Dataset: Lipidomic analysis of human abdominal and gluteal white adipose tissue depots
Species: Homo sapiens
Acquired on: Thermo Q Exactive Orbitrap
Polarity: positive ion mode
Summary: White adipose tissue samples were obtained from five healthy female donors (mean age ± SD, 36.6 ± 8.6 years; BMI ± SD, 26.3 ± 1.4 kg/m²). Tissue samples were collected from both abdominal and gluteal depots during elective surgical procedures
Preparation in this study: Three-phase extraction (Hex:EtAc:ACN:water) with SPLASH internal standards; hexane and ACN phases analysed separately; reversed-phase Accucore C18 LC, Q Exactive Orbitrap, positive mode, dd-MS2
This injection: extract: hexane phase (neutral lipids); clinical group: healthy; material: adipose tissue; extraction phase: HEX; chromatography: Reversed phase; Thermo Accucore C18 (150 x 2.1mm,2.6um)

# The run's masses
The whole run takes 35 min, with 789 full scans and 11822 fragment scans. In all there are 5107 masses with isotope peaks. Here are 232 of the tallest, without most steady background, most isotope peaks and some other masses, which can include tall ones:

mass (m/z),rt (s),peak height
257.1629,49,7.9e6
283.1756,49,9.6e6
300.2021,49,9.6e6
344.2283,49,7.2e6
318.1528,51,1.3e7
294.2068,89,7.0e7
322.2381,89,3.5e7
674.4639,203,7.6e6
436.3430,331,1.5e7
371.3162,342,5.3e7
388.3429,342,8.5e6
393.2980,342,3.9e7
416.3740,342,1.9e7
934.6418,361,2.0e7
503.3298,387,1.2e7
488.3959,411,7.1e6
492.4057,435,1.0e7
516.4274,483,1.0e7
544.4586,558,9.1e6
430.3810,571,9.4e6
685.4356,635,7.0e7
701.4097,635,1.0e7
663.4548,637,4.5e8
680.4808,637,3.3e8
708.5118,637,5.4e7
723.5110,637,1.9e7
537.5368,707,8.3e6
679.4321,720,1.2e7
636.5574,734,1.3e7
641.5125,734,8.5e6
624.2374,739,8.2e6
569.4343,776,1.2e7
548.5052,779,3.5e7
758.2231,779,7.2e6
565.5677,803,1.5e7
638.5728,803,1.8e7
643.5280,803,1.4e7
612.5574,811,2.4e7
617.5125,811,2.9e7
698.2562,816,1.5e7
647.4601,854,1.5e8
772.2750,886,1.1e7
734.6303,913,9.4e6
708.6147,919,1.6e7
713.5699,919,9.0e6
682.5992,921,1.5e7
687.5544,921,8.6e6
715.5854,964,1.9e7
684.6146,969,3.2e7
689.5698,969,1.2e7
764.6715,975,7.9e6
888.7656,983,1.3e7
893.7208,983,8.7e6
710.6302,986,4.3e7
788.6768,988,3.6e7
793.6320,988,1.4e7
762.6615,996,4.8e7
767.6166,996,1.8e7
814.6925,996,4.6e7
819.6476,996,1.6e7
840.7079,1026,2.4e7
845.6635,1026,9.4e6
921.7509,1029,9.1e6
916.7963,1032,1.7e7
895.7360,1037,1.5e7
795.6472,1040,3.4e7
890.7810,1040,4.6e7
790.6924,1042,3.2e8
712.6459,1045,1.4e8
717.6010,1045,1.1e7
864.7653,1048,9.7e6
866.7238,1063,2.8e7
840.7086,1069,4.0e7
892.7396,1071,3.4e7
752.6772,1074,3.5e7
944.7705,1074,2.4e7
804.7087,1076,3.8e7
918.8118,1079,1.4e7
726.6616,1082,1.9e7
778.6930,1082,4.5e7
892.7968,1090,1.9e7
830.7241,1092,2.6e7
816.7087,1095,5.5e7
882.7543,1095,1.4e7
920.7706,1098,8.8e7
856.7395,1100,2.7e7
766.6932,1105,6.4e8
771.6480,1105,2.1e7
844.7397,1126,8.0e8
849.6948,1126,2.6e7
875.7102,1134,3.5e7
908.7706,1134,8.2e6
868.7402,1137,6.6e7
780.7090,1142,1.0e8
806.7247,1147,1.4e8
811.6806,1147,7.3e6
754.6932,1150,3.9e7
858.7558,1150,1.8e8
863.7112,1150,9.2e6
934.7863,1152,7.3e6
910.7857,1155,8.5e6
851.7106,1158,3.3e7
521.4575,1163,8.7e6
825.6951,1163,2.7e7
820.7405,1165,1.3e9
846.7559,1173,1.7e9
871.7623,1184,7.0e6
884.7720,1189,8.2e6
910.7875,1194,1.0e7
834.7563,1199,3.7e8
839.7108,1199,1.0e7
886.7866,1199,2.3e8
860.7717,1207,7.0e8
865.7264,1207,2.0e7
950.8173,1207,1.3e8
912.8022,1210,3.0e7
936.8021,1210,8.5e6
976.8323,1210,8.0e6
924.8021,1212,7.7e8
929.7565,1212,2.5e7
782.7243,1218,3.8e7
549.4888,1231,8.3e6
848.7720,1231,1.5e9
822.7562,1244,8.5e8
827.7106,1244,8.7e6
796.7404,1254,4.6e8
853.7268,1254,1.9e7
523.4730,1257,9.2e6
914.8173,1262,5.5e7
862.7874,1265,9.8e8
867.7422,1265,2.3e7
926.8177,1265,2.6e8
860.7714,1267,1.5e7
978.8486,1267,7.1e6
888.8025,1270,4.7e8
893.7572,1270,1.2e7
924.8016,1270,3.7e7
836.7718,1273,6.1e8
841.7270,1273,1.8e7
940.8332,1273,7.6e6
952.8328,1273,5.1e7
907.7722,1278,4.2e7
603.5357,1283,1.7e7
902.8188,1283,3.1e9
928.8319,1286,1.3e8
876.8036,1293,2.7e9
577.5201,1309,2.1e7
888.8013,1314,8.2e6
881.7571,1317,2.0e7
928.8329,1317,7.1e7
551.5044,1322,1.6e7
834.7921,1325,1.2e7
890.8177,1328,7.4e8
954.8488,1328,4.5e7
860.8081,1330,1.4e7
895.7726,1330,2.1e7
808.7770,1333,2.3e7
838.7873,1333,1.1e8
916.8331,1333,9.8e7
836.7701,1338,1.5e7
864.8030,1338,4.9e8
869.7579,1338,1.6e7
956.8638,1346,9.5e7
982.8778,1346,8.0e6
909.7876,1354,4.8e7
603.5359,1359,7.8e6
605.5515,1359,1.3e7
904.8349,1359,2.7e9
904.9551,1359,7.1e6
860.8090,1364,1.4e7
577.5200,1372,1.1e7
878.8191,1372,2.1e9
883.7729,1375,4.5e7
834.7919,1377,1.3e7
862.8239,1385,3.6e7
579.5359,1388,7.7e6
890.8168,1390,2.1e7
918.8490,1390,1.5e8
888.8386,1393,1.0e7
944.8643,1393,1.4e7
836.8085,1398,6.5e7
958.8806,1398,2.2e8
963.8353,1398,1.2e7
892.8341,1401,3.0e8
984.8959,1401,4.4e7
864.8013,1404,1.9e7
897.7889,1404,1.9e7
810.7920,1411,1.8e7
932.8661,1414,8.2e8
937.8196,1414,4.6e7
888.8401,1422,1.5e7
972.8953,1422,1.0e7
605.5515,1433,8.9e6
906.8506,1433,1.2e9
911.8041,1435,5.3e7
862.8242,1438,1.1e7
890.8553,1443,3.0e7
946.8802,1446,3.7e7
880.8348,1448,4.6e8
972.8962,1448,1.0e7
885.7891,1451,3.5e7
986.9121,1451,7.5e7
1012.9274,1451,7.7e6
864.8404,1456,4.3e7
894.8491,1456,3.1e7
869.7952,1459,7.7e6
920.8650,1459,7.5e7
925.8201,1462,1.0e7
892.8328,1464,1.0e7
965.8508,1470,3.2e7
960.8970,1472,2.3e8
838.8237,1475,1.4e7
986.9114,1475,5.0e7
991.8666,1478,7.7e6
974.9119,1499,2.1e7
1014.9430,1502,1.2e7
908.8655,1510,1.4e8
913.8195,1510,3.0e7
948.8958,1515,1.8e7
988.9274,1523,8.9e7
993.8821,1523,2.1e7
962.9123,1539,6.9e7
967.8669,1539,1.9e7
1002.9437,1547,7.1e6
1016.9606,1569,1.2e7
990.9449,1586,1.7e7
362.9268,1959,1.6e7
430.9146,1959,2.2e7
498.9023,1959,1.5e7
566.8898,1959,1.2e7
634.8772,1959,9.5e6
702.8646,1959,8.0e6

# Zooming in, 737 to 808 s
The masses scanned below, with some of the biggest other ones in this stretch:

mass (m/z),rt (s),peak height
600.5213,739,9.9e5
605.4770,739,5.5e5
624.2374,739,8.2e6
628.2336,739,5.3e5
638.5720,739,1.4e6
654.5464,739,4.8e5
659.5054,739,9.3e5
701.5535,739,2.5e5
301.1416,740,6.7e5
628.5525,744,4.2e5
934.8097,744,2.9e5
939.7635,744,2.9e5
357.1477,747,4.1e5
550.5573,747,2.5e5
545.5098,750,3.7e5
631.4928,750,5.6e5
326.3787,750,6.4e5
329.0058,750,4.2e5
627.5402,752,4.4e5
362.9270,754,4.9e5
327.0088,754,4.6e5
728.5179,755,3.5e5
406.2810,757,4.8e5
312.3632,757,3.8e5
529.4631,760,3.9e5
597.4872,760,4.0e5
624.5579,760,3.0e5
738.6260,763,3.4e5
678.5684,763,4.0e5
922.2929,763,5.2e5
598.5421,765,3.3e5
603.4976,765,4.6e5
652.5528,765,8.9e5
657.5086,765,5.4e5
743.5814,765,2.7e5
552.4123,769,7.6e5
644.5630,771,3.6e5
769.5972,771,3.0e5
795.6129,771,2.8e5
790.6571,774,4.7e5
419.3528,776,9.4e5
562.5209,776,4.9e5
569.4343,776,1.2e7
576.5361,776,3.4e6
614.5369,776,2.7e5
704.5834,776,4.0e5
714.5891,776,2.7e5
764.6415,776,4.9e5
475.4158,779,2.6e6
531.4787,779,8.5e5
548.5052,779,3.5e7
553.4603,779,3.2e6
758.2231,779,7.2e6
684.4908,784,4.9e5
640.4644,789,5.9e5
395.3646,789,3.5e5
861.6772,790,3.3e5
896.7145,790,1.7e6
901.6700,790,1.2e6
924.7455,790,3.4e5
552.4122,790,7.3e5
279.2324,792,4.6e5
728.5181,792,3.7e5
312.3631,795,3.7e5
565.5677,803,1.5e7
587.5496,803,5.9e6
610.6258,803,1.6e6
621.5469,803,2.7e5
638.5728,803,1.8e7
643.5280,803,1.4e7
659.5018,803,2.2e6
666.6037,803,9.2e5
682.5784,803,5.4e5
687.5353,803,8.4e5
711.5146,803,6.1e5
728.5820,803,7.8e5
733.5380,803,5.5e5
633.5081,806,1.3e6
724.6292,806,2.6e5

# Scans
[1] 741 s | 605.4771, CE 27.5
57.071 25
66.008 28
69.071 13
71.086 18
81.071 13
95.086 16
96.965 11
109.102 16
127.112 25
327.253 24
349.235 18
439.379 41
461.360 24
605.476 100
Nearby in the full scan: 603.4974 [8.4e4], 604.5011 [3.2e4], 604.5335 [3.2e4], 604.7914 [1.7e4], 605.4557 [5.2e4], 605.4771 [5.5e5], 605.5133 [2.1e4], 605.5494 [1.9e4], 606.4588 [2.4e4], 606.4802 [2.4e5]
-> Ion C35H66NaO6+, likely [M+Na]+ of C35H66O6; structure open. Estimated probability 0.97.
Fragment ions:
605.476 = C35H66NaO6+ precursor
349.235 = C19H34NaO4+
327.253 = C19H35O4+
127.112 = C8H15O+
109.102 = C8H13+
95.086 = C7H11+
81.071 = C6H9+
71.086 = C5H11+
69.071 = C5H9+
57.071 = C4H9+

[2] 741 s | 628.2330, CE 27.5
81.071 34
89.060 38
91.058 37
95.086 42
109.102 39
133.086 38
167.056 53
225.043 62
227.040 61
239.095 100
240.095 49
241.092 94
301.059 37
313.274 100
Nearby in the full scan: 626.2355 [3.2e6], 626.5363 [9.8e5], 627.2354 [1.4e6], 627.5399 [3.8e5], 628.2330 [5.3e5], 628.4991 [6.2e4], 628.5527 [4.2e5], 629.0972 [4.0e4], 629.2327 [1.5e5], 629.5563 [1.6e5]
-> Low-mass fragments fit 133.086 C6H13O3+, 109.102 C8H13+, 95.086 C7H11+, 89.060 C4H9O2+, 81.071 C6H9+.

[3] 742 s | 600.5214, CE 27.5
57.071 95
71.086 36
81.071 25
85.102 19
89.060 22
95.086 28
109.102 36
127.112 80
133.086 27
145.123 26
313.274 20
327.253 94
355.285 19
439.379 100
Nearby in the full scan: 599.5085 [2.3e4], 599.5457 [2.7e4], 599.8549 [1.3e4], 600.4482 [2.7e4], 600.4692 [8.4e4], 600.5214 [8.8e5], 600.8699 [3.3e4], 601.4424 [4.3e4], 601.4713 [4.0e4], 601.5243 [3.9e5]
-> Appears at about the same time as scan 1, and together they fit one molecule, C35H66O6, as [M+Na]+ there and [M+NH4]+ here. Lipid: TG 32:0 (C35H66O6, [M+NH4]+). Sum composition; the individual chains are not resolved.
Fragment ions:
439.379 = C27H51O4+
355.285 = C21H39O4+
145.123 = C8H17O2+
127.112 = C8H15O+
109.102 = C8H13+
95.086 = C7H11+
85.102 = C6H13+
81.071 = C6H9+
71.086 = C5H11+
57.071 = C4H9+

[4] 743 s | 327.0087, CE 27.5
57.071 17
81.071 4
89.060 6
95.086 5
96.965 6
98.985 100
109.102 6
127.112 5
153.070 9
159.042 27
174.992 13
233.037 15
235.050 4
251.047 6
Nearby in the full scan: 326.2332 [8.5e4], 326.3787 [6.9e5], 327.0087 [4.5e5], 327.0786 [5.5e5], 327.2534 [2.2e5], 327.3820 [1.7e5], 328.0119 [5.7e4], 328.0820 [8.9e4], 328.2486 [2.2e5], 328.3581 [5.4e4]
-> Tentative composition C9H19Cl3O4P+. The spectrum may be mixed.

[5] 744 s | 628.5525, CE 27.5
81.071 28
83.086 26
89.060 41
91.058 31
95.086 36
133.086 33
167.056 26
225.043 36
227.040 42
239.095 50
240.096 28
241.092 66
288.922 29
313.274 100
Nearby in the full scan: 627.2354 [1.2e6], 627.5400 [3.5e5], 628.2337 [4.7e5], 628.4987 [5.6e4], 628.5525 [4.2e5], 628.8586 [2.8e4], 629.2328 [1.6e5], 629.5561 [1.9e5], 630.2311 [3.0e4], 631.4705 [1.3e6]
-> Tentative composition C37H74NO6+. The spectrum may be mixed.
Fragment ions:
313.274 = C19H37O3+
167.056 = C5H11O6+
95.086 = C7H11+
83.086 = C6H11+
81.071 = C6H9+

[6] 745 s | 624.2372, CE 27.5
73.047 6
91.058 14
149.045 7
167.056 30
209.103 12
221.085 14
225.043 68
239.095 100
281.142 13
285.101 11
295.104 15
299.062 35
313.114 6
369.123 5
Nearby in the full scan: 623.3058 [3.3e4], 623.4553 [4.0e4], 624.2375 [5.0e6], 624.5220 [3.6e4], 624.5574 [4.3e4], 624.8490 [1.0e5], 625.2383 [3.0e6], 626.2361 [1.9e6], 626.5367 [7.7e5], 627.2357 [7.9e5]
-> Likely siloxane background ion. Estimated probability 0.95.

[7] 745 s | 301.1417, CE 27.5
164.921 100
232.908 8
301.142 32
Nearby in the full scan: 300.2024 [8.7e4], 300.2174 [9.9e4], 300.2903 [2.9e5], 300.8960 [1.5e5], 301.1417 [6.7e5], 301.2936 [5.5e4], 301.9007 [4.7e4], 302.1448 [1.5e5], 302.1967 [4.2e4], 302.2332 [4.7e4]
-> The ion is C16H22NaO4+. Another ion of the same compound would help confirm this. Much of the strong signal is not assigned to this ion.

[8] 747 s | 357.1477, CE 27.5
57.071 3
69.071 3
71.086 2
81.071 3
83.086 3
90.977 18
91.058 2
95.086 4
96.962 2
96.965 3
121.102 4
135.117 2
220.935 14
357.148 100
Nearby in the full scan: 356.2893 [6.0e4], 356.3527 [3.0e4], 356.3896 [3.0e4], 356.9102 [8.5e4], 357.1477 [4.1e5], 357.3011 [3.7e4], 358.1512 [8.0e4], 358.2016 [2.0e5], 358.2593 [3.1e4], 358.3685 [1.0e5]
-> Low-mass fragments fit 95.086 C7H11+, 83.086 C6H11+, 81.071 C6H9+, 71.086 C5H11+, 69.071 C5H9+, 57.071 C4H9+.

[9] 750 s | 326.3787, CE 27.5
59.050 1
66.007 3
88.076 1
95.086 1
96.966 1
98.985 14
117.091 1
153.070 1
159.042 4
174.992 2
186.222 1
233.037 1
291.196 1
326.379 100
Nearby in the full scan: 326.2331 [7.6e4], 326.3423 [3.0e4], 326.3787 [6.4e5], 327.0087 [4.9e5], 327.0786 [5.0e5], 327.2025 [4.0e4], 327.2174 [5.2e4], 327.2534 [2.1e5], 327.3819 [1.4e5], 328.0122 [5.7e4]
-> Tentative composition C22H48N+.

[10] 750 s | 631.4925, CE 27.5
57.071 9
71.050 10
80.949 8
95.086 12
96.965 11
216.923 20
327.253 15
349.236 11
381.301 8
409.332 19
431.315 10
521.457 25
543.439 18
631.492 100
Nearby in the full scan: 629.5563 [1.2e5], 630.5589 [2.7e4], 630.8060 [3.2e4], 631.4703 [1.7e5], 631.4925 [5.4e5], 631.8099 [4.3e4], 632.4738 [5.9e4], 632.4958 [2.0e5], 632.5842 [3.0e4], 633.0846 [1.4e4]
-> Ion C37H68NaO6+, likely [M+Na]+ of C37H68O6; structure open. Estimated probability 0.85. Class: Glycerolipids.
Fragment ions:
631.492 = C37H68NaO6+ precursor
543.439 = C33H60NaO4+ (loss of C4H8O2)
521.457 = C31H62NaO4+
431.315 = C25H44NaO4+
381.301 = C23H41O4+
349.236 = C19H34NaO4+
95.086 = C7H11+
71.050 = C4H7O+
57.071 = C4H9+

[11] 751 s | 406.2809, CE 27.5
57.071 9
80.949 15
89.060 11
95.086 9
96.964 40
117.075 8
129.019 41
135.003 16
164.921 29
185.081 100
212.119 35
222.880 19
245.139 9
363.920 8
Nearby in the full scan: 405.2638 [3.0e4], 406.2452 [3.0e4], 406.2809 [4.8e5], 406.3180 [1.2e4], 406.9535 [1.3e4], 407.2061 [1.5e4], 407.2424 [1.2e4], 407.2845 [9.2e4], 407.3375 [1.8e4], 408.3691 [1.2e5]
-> Ion C20H40NO7+, likely [M+NH4]+ of C20H36O7; structure open.

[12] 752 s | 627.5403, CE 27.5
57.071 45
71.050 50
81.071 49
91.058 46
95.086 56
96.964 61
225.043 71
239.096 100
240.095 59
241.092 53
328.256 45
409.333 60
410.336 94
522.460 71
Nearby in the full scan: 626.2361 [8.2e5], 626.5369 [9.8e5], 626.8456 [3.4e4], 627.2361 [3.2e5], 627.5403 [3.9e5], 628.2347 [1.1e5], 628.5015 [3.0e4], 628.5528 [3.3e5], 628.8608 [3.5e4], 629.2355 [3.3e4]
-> Tentative composition C37H72NO6+. The selected precursor is its M+1 isotope peak.

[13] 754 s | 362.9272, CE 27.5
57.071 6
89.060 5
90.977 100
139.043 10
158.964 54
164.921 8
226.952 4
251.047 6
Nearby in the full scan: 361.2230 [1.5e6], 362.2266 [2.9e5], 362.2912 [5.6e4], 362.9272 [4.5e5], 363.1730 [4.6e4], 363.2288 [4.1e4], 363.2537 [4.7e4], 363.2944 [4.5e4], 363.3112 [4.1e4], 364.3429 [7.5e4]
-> Likely salt cluster ion. Estimated probability 0.94.

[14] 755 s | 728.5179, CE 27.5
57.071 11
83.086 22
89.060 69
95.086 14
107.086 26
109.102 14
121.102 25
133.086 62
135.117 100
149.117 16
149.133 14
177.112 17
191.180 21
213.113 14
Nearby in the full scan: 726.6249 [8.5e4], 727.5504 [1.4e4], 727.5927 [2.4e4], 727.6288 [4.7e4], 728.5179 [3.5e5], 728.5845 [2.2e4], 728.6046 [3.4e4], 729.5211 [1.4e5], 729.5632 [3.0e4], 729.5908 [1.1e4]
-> Tentative composition C36H74NO13+. This spectrum alone may not be enough to confirm it. Estimated probability 0.81.
Ranked candidates for C36H70O13 [M+NH4]+:
0.12 CCCCCCCCCC(=O)OCCOCCOCCOCCOCCOCCOCCOCCOCCOCCOC(=O)CCCCC
0.08 CCCCC(CC)C(=O)OCCOCCOCCOCCOCCOCCOCCOCCOCCOCCOC(=O)C(CC)CCCC
0.04 CCCCCCCC(=O)OCCOCCOCCOCCOCCOCCOCCOCCOCCOCCOC(=O)C(CC)CCCC
0.76 something else
Fragment ions:
213.113 = C11H17O4+
191.180 = C14H23+
177.112 = C8H17O4+
133.086 = C6H13O3+
109.102 = C8H13+
107.086 = C8H11+
95.086 = C7H11+
89.060 = C4H9O2+
83.086 = C6H11+
57.071 = C4H9+

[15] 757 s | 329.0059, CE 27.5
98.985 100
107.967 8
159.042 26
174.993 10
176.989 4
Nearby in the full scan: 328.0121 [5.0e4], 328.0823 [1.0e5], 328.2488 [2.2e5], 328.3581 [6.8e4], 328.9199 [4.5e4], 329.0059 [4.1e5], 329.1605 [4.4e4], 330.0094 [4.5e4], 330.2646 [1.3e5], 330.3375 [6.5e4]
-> Tentative composition C9H19Cl3O4P+. The selected precursor is its M+2 isotope peak.

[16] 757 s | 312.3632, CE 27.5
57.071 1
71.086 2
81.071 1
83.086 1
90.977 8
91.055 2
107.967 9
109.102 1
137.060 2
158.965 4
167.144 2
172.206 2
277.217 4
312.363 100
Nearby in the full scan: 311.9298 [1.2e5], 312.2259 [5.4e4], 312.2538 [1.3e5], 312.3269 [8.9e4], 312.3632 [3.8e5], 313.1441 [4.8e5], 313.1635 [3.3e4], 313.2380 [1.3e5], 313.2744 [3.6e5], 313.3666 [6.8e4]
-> Tentative composition C21H46N+. This spectrum alone may not be enough to confirm it. The spectrum may be mixed.

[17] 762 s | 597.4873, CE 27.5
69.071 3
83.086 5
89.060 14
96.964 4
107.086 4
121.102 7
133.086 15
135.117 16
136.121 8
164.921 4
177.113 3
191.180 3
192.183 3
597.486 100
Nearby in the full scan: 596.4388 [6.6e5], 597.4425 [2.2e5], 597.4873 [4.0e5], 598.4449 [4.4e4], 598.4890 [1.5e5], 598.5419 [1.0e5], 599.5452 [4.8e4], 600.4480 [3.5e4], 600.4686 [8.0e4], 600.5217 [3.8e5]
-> Low-mass fragments fit 133.086 C6H13O3+, 107.086 C8H11+, 89.060 C4H9O2+, 83.086 C6H11+, 69.071 C5H9+.

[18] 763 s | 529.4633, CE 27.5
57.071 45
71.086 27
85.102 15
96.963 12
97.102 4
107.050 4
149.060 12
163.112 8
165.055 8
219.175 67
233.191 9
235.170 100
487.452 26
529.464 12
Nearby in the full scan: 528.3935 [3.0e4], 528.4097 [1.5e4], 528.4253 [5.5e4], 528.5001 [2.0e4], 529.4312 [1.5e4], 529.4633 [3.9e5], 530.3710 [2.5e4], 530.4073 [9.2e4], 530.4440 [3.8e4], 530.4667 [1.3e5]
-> Tentative composition C35H61O3+. Estimated probability 0.69.
Fragment ions:
529.464 = C35H61O3+ precursor
487.452 = C33H59O2+ (loss of C2H2O)
235.170 = C15H23O2+
233.191 = C16H25O+
219.175 = C15H23O+
165.055 = C9H9O3+
163.112 = C11H15O+
149.060 = C9H9O2+
107.050 = C7H7O+
97.102 = C7H13+
85.102 = C6H13+
71.086 = C5H11+
57.071 = C4H9+

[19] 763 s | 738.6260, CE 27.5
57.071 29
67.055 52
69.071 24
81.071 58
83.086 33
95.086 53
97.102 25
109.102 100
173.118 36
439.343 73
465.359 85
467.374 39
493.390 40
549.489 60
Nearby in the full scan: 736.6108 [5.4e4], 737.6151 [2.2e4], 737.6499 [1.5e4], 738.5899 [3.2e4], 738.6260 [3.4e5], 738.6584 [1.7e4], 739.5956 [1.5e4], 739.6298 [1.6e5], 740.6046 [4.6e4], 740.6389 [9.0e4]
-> [M+NH4]+ of C44H80O7; a weak lead is CCCCCC=CCC=CCCCCCCCC(=O)OCC(CO)COC(=O)CCCC(=O)OC(CCCCCCCC)CCCCCCCC or something close to it. Estimated probability 0.51.
Fragment ions:
549.489 = C35H65O4+
493.390 = C30H53O5+
467.374 = C28H51O5+
465.359 = C28H49O5+
439.343 = C26H47O5+
173.118 = C9H17O3+
109.102 = C8H13+
97.102 = C7H13+
95.086 = C7H11+
83.086 = C6H11+
81.071 = C6H9+
69.071 = C5H9+
67.055 = C5H7+
57.071 = C4H9+

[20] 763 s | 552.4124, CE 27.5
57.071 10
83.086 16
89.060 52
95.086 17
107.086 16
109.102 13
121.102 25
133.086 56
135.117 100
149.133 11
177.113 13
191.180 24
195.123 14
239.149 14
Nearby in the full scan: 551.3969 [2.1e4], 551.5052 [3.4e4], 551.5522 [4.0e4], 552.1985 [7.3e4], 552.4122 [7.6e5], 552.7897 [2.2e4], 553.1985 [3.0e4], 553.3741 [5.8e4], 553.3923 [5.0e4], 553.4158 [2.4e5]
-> Tentative composition C28H58NO9+. Estimated probability 0.64.
Fragment ions:
239.149 = C10H23O6+
195.123 = C8H19O5+
191.180 = C14H23+
177.113 = C8H17O4+
133.086 = C6H13O3+
109.102 = C8H13+
107.086 = C8H11+
95.086 = C7H11+
89.060 = C4H9O2+
83.086 = C6H11+
57.071 = C4H9+

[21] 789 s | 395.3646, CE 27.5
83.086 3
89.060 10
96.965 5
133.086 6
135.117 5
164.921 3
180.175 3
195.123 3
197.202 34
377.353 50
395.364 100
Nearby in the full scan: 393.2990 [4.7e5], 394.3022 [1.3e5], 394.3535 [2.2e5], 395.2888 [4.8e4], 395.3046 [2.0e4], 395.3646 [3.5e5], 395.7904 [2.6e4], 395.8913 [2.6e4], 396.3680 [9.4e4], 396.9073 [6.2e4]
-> Tentative composition C24H47N2O2+. Estimated probability 0.78.
Ranked candidates for C24H46N2O2 [M+H]+:
0.35 1,14-diazacyclohexacosane-2,15-dione, O=C1CCCCCCCCCCCNC(=O)CCCCCCCCCCCN1
0.65 something else
Fragment ions:
395.364 = C24H47N2O2+ precursor
377.353 = C24H45N2O+ (loss of H2O)
197.202 = C12H25N2+
180.175 = C12H22N+
83.086 = C6H11+

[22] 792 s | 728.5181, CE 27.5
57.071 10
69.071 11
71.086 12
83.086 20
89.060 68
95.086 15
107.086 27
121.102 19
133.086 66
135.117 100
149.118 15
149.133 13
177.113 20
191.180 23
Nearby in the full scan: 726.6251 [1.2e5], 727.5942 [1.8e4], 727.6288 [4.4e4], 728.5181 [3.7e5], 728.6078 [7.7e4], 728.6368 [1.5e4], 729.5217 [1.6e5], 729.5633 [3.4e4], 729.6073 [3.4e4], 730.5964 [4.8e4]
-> Tentative composition C36H74NO13+. This spectrum alone may not be enough to confirm it. Estimated probability 0.79.
Ranked candidates for C36H70O13 [M+NH4]+:
0.12 CCCCCCCCCC(=O)OCCOCCOCCOCCOCCOCCOCCOCCOCCOCCOC(=O)CCCCC
0.08 CCCCC(CC)C(=O)OCCOCCOCCOCCOCCOCCOCCOCCOCCOCCOC(=O)C(CC)CCCC
0.04 CCCCCCCC(=O)OCCOCCOCCOCCOCCOCCOCCOCCOCCOCCOC(=O)C(CC)CCCC
0.76 something else
Fragment ions:
191.180 = C14H23+
177.113 = C8H17O4+
133.086 = C6H13O3+
107.086 = C8H11+
95.086 = C7H11+
89.060 = C4H9O2+
83.086 = C6H11+
71.086 = C5H11+
69.071 = C5H9+
57.071 = C4H9+

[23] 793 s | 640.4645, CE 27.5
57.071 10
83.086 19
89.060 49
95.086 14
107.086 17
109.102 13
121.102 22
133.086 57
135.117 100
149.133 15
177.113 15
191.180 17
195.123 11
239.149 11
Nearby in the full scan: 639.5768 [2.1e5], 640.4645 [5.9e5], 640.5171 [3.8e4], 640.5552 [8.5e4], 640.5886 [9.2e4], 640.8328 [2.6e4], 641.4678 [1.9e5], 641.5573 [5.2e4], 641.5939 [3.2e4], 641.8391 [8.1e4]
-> Tentative composition C32H66NO11+. This spectrum alone may not be enough to confirm it. Estimated probability 0.79.
Fragment ions:
195.123 = C8H19O5+
191.180 = C14H23+
177.113 = C8H17O4+
133.086 = C6H13O3+
109.102 = C8H13+
107.086 = C8H11+
95.086 = C7H11+
89.060 = C4H9O2+
83.086 = C6H11+
57.071 = C4H9+

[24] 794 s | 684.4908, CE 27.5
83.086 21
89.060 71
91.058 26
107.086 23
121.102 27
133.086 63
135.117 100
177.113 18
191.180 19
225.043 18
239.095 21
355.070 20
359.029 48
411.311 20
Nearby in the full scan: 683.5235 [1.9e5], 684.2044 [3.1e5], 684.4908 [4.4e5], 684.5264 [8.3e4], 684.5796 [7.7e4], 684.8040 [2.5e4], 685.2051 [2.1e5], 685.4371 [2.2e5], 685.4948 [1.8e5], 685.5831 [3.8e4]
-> Tentative composition C34H70NO12+. This spectrum alone may not be enough to confirm it. Estimated probability 0.71. The spectrum may be mixed.
Fragment ions:
239.095 = C15H13NO2+•
191.180 = C14H23+
177.113 = C8H17O4+
133.086 = C6H13O3+
107.086 = C8H11+
89.060 = C4H9O2+
83.086 = C6H11+

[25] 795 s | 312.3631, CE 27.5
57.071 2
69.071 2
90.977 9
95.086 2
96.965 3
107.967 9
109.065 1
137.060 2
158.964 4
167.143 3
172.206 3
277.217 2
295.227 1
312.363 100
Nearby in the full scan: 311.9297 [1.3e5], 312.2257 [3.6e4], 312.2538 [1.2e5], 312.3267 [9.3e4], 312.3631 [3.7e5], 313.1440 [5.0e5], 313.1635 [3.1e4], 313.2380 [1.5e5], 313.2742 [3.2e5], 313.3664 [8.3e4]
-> Tentative composition C21H46N+. This spectrum alone may not be enough to confirm it. The spectrum may be mixed.

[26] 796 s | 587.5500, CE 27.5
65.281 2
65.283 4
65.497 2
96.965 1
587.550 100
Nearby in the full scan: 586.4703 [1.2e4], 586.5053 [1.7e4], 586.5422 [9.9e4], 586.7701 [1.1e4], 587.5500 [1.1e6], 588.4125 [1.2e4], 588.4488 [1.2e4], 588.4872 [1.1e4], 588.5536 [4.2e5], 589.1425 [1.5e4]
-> The ion is C36H72N2NaO2+. Another ion of the same compound would help confirm this.

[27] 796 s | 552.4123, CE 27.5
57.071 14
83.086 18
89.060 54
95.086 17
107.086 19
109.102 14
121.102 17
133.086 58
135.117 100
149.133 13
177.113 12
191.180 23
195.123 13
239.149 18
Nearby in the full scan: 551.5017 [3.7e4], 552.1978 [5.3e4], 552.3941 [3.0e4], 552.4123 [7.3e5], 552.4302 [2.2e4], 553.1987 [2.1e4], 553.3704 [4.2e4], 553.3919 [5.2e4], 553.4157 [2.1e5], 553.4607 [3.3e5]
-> Tentative composition C28H58NO9+. Estimated probability 0.64.
Fragment ions:
239.149 = C10H23O6+
195.123 = C8H19O5+
191.180 = C14H23+
177.113 = C8H17O4+
133.086 = C6H13O3+
109.102 = C8H13+
107.086 = C8H11+
95.086 = C7H11+
89.060 = C4H9O2+
83.086 = C6H11+
57.071 = C4H9+

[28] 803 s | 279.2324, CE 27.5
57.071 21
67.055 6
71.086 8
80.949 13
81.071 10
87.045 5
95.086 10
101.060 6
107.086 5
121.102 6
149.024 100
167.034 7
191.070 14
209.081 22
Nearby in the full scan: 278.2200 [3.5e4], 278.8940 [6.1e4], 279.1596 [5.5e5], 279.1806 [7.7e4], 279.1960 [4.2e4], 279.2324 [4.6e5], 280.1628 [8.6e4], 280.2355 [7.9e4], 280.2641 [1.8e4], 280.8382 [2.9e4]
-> The ion is C18H31O2+. A better scan would help confirm this. Much of the strong signal is not assigned to this ion. The spectrum may be mixed.

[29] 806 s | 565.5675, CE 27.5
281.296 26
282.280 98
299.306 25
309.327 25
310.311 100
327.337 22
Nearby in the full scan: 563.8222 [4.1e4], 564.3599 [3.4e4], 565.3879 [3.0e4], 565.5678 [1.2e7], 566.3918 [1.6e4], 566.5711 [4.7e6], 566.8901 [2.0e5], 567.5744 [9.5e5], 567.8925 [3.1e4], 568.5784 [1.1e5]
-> Likely N-[2-(hexadecanoylamino)ethyl]octadecanamide, CCCCCCCCCCCCCCCCCC(=O)NCCNC(=O)CCCCCCCCCCCCCCC or a close isomer (C36H72N2O2, [M+H]+). Estimated probability 0.73.
Fragment ions:
327.337 = C20H43N2O+
310.311 = C20H40NO+
309.327 = C20H41N2+
299.306 = C18H39N2O+
282.280 = C18H36NO+
281.296 = C18H37N2+

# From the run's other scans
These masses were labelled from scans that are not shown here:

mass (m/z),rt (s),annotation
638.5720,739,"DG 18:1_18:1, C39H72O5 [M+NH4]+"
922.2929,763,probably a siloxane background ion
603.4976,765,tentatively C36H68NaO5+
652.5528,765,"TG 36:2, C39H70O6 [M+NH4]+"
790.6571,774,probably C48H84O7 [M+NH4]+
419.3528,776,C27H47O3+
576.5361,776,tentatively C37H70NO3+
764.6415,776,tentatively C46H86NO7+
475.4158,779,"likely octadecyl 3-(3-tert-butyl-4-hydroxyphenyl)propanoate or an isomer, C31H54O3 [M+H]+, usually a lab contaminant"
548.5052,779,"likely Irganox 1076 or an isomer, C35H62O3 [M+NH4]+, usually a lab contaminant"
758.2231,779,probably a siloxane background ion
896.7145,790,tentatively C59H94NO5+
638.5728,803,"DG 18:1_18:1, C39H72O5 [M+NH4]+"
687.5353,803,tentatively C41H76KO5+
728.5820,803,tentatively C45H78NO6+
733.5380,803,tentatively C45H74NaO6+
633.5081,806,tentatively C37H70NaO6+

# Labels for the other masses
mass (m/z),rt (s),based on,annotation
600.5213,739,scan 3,"TG 32:0, C35H66O6 [M+NH4]+"
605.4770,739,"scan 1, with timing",probably [M+Na]+ of the molecule that gives 600.5213 (TG 32:0)
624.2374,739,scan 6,probably a siloxane background ion
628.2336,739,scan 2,no label
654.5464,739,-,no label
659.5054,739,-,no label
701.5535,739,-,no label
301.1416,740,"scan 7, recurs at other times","probably C16H22NaO4+ (the spectrum may be mixed) (perhaps background, or a peak's tail)"
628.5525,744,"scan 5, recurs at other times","tentatively C37H74NO6+ (the spectrum may be mixed) (perhaps background, or a peak's tail)"
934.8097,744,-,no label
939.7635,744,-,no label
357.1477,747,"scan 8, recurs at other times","no label (perhaps background, or a peak's tail)"
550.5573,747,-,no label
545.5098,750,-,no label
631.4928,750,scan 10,probably C37H68O6 [M+Na]+
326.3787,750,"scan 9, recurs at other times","tentatively C22H48N+ (perhaps background, or a peak's tail)"
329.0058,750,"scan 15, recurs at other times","perhaps an isotope peak of C9H19Cl3O4P+ (perhaps background, or a peak's tail)"
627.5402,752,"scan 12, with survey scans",probably an isotope peak of 626.5370
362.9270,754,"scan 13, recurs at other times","probably a salt cluster ion (perhaps background, or a peak's tail)"
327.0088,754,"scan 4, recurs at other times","tentatively C9H19Cl3O4P+ (the spectrum may be mixed) (perhaps background, or a peak's tail)"
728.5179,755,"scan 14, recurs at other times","tentatively C36H74NO13+ (perhaps background, or a peak's tail)"
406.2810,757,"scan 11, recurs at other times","probably C20H36O7 [M+NH4]+ (perhaps background, or a peak's tail)"
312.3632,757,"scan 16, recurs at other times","tentatively C21H46N+ (the spectrum may be mixed) (perhaps background, or a peak's tail)"
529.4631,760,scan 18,tentatively C35H61O3+
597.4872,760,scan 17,no label
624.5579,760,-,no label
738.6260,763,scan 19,"tentatively CCCCCC=CCC=CCCCCCCCC(=O)OCC(CO)COC(=O)CCCC(=O)OC(CCCCCCCC)CCCCCCCC or an isomer, C44H80O7 [M+NH4]+"
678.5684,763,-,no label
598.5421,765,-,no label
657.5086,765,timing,probably [M+Na]+ of the molecule that gives 652.5528 (TG 36:2)
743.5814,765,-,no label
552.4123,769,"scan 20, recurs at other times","tentatively C28H58NO9+ (perhaps background, or a peak's tail)"
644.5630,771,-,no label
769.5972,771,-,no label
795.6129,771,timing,probably [M+Na]+ of the molecule that gives 790.6571 (C48H84O7)
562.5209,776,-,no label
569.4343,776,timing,"probably [M+K]+ of the molecule that gives 548.5052 (likely Irganox 1076 or an isomer), usually a lab contaminant"
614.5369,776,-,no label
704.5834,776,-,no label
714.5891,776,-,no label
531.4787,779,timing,"probably [M+H]+ of the molecule that gives 548.5052 (likely Irganox 1076 or an isomer), usually a lab contaminant"
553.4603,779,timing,"probably [M+Na]+ of the molecule that gives 548.5052 (likely Irganox 1076 or an isomer), usually a lab contaminant"
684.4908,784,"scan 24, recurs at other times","tentatively C34H70NO12+ (the spectrum may be mixed) (perhaps background, or a peak's tail)"
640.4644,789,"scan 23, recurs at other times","tentatively C32H66NO11+ (perhaps background, or a peak's tail)"
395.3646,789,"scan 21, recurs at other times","tentatively C24H47N2O2+ (perhaps background, or a peak's tail)"
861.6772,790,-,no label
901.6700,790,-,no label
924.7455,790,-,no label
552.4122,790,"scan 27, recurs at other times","tentatively C28H58NO9+ (perhaps background, or a peak's tail)"
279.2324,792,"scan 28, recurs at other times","probably C18H31O2+ (the spectrum may be mixed) (perhaps background, or a peak's tail)"
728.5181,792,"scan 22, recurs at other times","tentatively C36H74NO13+ (perhaps background, or a peak's tail)"
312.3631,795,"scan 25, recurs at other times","tentatively C21H46N+ (the spectrum may be mixed) (perhaps background, or a peak's tail)"
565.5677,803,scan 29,"likely N-[2-(hexadecanoylamino)ethyl]octadecanamide or an isomer, C36H72N2O2 [M+H]+, usually a lab contaminant"
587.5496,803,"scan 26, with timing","probably [M+Na]+ of the molecule that gives 565.5677 (likely N-[2-(hexadecanoylamino)ethyl]octadecanamide or an isomer), usually a lab contaminant"
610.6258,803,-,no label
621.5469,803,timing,probably [M+H]+ of the molecule that gives 638.5728 (DG 18:1_18:1)
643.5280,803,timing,probably [M+Na]+ of the molecule that gives 638.5728 (DG 18:1_18:1)
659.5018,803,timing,probably [M+K]+ of the molecule that gives 638.5728 (DG 18:1_18:1)
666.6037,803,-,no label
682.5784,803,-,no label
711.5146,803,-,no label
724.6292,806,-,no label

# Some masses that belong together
- At 739 s, 2 masses probably come from one molecule, TG 32:0 (C35H66O6): 600.5213 [M+NH4]+ and 605.4770 [M+Na]+.
- At 765 s, 2 masses probably come from one molecule, TG 36:2 (C39H70O6): 652.5528 [M+NH4]+ and 657.5086 [M+Na]+.
- At 774 s, 2 masses probably come from one molecule, C48H84O7: 790.6571 [M+NH4]+ and 795.6129 [M+Na]+.
- At 779 s, 4 masses probably come from one molecule, likely Irganox 1076 or an isomer (C35H62O3), usually a lab contaminant: 548.5052 [M+NH4]+, 531.4787 [M+H]+, 553.4603 [M+Na]+ and 569.4343 [M+K]+.
- At 803 s, 2 masses probably come from one molecule, likely N-[2-(hexadecanoylamino)ethyl]octadecanamide or an isomer (C36H72N2O2), usually a lab contaminant: 565.5677 [M+H]+ and 587.5496 [M+Na]+.
- At 803 s, 4 masses probably come from one molecule, DG 18:1_18:1 (C39H72O5): 638.5728 [M+NH4]+, 621.5469 [M+H]+, 643.5280 [M+Na]+ and 659.5018 [M+K]+.